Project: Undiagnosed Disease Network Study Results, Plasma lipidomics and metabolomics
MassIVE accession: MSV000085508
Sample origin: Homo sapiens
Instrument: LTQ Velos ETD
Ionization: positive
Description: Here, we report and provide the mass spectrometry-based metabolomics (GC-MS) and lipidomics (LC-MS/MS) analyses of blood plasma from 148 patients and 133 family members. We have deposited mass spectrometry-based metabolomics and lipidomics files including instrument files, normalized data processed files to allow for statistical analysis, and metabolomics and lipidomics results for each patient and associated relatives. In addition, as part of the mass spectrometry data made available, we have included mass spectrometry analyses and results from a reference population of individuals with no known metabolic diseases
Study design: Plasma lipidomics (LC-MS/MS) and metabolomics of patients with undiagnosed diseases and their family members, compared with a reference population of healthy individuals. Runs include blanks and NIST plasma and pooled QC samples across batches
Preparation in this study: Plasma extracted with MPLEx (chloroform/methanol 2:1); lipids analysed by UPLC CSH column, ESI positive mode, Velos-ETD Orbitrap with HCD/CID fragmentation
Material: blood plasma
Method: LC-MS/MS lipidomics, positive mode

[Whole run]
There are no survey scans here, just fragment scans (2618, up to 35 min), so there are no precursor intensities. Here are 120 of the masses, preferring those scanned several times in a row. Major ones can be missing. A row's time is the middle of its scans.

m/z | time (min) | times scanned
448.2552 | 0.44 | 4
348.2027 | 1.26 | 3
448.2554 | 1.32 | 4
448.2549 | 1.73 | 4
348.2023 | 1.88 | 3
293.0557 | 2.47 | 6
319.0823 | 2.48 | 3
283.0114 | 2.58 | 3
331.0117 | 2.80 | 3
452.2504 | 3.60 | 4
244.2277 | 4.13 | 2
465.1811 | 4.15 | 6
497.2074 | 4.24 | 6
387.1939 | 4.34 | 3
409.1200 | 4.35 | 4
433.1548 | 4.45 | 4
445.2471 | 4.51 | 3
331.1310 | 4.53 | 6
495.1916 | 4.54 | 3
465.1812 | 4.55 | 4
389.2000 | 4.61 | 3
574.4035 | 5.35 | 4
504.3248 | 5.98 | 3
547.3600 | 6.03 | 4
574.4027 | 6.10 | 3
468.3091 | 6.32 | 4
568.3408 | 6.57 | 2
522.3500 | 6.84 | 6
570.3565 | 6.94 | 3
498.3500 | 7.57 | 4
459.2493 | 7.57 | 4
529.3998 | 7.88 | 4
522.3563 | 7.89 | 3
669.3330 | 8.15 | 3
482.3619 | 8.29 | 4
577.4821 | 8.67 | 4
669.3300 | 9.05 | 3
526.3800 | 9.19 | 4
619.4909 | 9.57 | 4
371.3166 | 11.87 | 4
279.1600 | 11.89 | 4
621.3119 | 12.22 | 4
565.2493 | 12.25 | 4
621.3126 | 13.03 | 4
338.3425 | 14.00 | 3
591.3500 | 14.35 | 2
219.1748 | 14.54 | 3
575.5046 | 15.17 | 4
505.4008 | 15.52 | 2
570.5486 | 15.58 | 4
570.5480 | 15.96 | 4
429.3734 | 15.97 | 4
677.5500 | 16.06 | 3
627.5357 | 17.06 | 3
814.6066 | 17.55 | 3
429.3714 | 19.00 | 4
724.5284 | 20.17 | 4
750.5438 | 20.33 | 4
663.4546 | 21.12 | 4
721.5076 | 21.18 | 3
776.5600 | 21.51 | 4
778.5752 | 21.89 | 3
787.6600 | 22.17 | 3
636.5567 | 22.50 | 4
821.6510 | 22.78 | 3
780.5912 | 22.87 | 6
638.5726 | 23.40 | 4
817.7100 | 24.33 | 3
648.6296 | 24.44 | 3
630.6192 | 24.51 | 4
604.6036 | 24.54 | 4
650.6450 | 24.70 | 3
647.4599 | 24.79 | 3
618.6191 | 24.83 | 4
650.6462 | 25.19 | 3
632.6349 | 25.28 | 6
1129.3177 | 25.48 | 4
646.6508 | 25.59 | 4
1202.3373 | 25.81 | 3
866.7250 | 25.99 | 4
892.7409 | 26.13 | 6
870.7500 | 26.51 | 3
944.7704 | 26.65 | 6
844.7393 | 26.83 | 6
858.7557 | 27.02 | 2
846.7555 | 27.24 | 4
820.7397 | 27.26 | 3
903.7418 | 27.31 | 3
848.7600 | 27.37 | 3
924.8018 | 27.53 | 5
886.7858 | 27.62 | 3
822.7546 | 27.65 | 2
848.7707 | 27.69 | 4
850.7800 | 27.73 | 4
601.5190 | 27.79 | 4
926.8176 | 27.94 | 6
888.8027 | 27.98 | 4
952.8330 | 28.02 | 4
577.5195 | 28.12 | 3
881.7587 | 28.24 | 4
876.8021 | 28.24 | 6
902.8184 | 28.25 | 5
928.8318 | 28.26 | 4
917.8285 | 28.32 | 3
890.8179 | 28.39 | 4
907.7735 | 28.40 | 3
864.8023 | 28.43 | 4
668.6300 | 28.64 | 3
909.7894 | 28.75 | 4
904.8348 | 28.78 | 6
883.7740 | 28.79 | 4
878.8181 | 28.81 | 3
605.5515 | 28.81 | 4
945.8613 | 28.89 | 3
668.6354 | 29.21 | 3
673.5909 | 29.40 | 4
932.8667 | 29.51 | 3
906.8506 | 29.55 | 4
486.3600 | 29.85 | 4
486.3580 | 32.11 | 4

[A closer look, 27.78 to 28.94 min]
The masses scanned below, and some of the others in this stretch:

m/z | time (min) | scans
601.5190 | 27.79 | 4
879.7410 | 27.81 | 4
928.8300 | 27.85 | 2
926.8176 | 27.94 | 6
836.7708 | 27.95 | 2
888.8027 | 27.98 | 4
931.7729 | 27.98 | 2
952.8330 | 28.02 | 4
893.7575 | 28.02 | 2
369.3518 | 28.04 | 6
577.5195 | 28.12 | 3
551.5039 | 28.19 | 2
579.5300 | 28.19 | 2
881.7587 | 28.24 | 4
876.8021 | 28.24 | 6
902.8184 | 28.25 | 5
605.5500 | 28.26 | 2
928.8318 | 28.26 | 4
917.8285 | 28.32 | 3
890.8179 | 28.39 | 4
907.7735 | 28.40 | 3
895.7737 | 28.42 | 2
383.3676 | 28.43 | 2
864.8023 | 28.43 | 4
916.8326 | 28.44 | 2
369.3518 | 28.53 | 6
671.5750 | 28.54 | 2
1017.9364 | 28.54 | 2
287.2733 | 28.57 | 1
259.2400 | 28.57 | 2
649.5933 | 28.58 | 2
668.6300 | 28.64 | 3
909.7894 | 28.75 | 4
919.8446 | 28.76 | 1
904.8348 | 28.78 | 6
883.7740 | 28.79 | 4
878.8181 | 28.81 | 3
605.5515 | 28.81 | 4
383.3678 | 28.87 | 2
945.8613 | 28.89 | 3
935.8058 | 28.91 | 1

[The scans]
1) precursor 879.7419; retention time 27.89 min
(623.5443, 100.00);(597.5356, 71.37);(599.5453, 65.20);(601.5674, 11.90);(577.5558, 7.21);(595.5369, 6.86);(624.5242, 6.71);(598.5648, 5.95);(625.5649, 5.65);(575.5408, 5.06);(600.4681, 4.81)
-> The ion is C55H100NaO6+. This scan alone may not settle the call.

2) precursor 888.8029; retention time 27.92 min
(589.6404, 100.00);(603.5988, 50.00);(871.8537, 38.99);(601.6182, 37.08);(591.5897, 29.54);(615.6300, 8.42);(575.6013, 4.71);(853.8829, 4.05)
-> Ion formula probably C56H106NO6+.

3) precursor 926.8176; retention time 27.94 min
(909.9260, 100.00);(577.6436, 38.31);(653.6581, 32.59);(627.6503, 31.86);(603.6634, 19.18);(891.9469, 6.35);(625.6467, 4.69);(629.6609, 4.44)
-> The ion is C59H108NO6+. This scan alone may not settle the call.

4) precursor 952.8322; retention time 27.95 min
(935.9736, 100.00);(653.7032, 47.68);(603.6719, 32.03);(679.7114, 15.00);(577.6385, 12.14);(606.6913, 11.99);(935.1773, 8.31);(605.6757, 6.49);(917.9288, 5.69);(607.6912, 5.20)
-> Ion formula probably C61H110NO6+.

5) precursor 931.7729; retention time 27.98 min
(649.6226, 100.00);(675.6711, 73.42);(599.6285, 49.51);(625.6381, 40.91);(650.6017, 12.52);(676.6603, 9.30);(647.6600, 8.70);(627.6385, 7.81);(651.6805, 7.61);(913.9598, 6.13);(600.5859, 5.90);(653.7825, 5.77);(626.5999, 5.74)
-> The ion is C59H104NaO6+. This scan alone may not settle the call.

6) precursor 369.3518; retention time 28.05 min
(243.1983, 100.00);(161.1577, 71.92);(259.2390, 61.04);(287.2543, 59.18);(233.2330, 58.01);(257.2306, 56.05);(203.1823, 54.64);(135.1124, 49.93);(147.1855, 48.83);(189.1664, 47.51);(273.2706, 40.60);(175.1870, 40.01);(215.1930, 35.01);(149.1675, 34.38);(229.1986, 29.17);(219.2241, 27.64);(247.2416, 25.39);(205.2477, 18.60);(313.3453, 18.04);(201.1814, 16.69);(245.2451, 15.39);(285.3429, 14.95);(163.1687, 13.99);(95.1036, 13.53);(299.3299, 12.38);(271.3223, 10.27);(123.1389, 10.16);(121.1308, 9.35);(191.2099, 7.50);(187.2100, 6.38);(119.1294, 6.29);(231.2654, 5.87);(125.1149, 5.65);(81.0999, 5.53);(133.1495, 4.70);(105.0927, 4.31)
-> Ion formula probably C27H45+. This scan alone may not settle the call. Some main peaks are unassigned, so the spectrum may be mixed.

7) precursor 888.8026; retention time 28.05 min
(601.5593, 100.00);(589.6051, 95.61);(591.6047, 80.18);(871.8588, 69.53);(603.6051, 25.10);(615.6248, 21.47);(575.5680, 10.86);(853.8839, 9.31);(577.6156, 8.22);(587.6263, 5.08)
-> Ion formula probably C56H106NO6+.

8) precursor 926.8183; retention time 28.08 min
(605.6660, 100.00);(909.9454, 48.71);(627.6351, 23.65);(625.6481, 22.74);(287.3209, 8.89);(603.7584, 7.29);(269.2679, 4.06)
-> The ion is C59H108NO6+. This scan alone may not settle the call.

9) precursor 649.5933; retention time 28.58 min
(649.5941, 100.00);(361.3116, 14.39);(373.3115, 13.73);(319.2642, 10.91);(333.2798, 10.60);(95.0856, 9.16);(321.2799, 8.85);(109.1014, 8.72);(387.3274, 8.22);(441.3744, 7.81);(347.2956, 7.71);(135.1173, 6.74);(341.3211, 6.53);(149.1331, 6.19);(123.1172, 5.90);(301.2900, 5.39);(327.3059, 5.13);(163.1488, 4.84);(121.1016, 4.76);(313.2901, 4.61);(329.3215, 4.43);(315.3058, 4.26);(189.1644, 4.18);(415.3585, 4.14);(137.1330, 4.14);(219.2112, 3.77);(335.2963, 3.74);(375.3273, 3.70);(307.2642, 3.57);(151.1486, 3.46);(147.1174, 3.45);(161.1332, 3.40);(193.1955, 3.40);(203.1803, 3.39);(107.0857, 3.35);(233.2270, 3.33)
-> Ion formula probably C45H77O2+. Estimated probability 0.77.
Annotated peaks:
95.0856 C7H11+
107.0857 C8H11+
109.1014 C8H13+
121.1016 C9H13+
123.1172 C9H15+
135.1173 C10H15+
137.1330 C10H17+
147.1174 C11H15+
149.1331 C11H17+
151.1486 C11H19+
161.1332 C12H17+
163.1488 C12H19+
189.1644 C14H21+
193.1955 C14H25+
203.1803 C15H23+
219.2112 C16H27+
233.2270 C17H29+
301.2900 C22H37+
307.2642 C20H35O2+
313.2901 C23H37+
315.3058 C23H39+
319.2642 C21H35O2+
321.2799 C21H37O2+
327.3059 C24H39+
329.3215 C24H41+
333.2798 C22H37O2+
335.2963 C22H39O2+
341.3211 C25H41+
347.2956 C23H39O2+
361.3116 C24H41O2+
373.3115 C25H41O2+
375.3273 C25H43O2+
387.3274 C26H43O2+
415.3585 C28H47O2+
441.3744 C30H49O2+
649.5941 precursor

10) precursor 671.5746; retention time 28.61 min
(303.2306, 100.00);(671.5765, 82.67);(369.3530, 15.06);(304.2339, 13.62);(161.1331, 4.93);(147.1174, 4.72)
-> A weak lead: CE 18:2, C45H76O2, [M+Na]+. Estimated probability 0.57.
Annotated peaks:
147.1174 C11H15+
161.1331 C12H17+
303.2306 C18H32NaO2+
369.3530 C27H45+
671.5765 precursor

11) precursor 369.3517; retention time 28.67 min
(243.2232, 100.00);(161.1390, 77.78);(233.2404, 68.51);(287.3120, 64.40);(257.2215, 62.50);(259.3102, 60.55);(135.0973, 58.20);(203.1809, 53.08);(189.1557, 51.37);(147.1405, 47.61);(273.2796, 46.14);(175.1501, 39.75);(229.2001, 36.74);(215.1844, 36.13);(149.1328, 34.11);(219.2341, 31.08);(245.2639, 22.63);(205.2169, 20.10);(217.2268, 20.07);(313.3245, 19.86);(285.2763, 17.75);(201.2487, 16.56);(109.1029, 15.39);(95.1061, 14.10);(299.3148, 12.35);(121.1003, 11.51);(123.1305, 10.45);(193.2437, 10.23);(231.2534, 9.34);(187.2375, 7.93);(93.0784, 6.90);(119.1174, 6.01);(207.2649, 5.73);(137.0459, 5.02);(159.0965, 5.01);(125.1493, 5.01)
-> Ion formula probably C27H45+. Some main peaks are unassigned, so the spectrum may be mixed.

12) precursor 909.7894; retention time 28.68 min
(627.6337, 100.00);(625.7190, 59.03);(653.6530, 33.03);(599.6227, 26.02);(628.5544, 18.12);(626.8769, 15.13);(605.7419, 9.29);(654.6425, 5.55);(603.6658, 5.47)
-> The ion is C57H106NaO6+. This scan alone may not settle the call.

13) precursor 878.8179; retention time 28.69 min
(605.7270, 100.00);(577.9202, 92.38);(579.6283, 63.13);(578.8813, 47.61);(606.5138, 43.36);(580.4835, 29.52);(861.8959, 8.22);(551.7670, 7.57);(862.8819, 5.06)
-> Ion formula probably C55H108NO6+. Some main peaks are unassigned, so the spectrum may be mixed.

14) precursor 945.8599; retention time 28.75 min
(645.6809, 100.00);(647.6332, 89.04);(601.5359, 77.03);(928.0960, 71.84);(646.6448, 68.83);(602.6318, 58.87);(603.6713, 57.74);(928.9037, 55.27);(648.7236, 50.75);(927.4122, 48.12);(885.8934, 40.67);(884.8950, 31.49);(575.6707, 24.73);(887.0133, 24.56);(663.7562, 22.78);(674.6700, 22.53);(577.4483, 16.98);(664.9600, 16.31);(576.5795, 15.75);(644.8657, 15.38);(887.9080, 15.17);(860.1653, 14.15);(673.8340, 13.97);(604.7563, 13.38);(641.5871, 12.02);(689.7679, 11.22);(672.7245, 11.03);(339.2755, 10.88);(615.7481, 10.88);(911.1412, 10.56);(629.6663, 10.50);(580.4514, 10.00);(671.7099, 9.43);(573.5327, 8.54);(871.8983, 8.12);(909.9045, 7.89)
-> Ion formula probably C59H113N2O6+. Another ion of the same compound would help confirm this.

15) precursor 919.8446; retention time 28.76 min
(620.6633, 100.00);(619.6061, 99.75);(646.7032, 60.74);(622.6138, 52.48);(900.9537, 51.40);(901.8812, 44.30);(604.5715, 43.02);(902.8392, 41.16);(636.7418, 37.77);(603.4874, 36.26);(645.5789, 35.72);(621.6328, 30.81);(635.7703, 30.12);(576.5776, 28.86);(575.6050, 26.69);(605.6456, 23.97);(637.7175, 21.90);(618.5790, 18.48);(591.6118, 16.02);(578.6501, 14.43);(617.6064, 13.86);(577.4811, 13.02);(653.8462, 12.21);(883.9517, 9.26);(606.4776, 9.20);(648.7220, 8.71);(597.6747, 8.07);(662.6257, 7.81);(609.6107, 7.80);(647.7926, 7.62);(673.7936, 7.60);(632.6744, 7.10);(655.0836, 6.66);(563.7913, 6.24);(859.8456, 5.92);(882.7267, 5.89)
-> Ion formula probably C57H111N2O6+. Another ion of the same compound would help confirm this.

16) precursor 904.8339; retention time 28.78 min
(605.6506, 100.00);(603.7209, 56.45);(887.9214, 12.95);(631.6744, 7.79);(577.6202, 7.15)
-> Ion formula probably C57H110NO6+. This scan alone may not settle the call. Estimated probability 0.84.
Annotated peaks:
631.6744 C44H87O+

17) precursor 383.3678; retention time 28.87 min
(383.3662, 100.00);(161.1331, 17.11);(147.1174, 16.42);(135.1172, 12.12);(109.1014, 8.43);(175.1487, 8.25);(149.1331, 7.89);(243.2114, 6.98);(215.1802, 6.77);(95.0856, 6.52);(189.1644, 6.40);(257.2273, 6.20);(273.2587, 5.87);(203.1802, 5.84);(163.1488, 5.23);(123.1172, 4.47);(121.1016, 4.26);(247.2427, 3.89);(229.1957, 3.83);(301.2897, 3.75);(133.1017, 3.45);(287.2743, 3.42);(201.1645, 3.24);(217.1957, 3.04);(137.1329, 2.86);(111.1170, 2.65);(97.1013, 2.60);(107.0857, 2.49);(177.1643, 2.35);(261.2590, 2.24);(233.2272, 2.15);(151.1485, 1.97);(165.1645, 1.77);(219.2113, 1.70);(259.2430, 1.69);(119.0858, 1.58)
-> The ion is C28H47+. Estimated probability 1.00.
Annotated peaks:
95.0856 C7H11+
97.1013 C7H13+
107.0857 C8H11+
109.1014 C8H13+
111.1170 C8H15+
119.0858 C9H11+
121.1016 C9H13+
123.1172 C9H15+
133.1017 C10H13+
135.1172 C10H15+
137.1329 C10H17+
147.1174 C11H15+
149.1331 C11H17+
151.1485 C11H19+
161.1331 C12H17+
163.1488 C12H19+
165.1645 C12H21+
175.1487 C13H19+
177.1643 C13H21+
189.1644 C14H21+ (C14H26 lost)
201.1645 C15H21+ (C13H26 lost)
203.1802 C15H23+ (C13H24 lost)
215.1802 C16H23+ (C12H24 lost)
217.1957 C16H25+ (C12H22 lost)
219.2113 C16H27+ (C12H20 lost)
229.1957 C17H25+ (C11H22 lost)
233.2272 C17H29+ (C11H18 lost)
243.2114 C18H27+ (C10H20 lost)
247.2427 C18H31+ (C10H16 lost)
257.2273 C19H29+ (C9H18 lost)
259.2430 C19H31+ (C9H16 lost)
261.2590 C19H33+ (C9H14 lost)
273.2587 C20H33+ (C8H14 lost)
287.2743 C21H35+ (C7H12 lost)
301.2897 C22H37+ (C6H10 lost)
383.3662 precursor

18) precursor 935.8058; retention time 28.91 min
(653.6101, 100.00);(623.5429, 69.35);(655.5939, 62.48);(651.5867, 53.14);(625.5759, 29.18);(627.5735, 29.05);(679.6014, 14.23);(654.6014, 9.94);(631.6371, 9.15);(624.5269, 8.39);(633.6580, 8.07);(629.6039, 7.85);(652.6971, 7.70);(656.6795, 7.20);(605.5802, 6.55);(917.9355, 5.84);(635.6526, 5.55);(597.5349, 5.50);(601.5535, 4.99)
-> Ion formula probably C59H108NaO6+.
Annotated peaks:
623.5429 C42H71O3+
625.5759 C39H77O5+
633.6580 C43H85O2+
635.6526 C46H83+
653.6101 C41H81O5+

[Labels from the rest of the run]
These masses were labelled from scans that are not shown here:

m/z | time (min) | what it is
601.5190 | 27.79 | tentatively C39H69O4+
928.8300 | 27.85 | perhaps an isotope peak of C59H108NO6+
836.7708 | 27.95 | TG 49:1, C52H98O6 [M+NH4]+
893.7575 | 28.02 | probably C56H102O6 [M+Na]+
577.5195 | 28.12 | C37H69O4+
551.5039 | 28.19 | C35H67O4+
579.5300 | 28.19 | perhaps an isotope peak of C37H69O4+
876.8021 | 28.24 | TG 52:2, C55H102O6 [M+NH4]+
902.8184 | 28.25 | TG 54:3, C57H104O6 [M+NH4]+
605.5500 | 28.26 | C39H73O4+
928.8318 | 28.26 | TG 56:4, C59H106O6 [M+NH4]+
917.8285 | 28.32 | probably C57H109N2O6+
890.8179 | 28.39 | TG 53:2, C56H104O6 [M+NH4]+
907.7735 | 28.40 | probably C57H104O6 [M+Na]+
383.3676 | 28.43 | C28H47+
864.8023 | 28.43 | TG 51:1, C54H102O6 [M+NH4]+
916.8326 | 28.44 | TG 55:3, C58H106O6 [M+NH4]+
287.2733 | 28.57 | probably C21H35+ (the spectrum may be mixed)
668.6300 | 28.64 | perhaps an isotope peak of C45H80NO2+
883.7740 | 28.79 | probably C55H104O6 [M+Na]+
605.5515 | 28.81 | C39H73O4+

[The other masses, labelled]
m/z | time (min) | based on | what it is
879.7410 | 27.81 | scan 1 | probably C55H100NaO6+
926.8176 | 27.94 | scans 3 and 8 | probably C59H108NO6+
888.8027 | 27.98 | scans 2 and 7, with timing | probably [M+NH4]+ of the molecule that gives 893.7575 (C56H102O6)
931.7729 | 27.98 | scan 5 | probably C59H104NaO6+
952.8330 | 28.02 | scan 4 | tentatively C61H110NO6+
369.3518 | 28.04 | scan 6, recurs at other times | tentatively C27H45+ (the spectrum may be mixed) (perhaps background, or a peak's tail)
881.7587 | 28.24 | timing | probably [M+Na]+ of the molecule that gives 876.8021 (TG 52:2)
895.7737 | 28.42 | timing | probably [M+Na]+ of the molecule that gives 890.8179 (TG 53:2)
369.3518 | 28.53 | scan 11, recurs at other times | tentatively C27H45+ (the spectrum may be mixed) (perhaps background, or a peak's tail)
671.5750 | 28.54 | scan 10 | tentatively CE 18:2, C45H76O2 [M+Na]+
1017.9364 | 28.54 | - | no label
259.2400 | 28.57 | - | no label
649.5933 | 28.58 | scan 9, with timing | probably [M+H]+ of the molecule that gives 671.5750 (tentatively CE 18:2)
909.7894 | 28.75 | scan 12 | probably C57H106NaO6+
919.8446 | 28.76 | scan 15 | tentatively C57H111N2O6+
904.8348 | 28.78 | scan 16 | tentatively C57H110NO6+
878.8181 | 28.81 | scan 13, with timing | probably [M+NH4]+ of the molecule that gives 883.7740 (C55H104O6)
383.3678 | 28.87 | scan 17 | C28H47+
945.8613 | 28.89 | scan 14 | tentatively C59H113N2O6+
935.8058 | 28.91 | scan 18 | tentatively C59H108NaO6+

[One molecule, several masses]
- At 28.02 min, 2 masses probably come from one molecule, C56H102O6: 893.7575 [M+Na]+ and 888.8027 [M+NH4]+.
- At 28.24 min, 2 masses probably come from one molecule, TG 52:2 (C55H102O6): 876.8021 [M+NH4]+ and 881.7587 [M+Na]+.
- At 28.39 min, 2 masses probably come from one molecule, TG 53:2 (C56H104O6): 890.8179 [M+NH4]+ and 895.7737 [M+Na]+.
- At 28.54 min, 2 masses probably come from one molecule, tentatively CE 18:2 (C45H76O2): 671.5750 [M+Na]+ and 649.5933 [M+H]+.
- At 28.79 min, 2 masses probably come from one molecule, C55H104O6: 883.7740 [M+Na]+ and 878.8181 [M+NH4]+.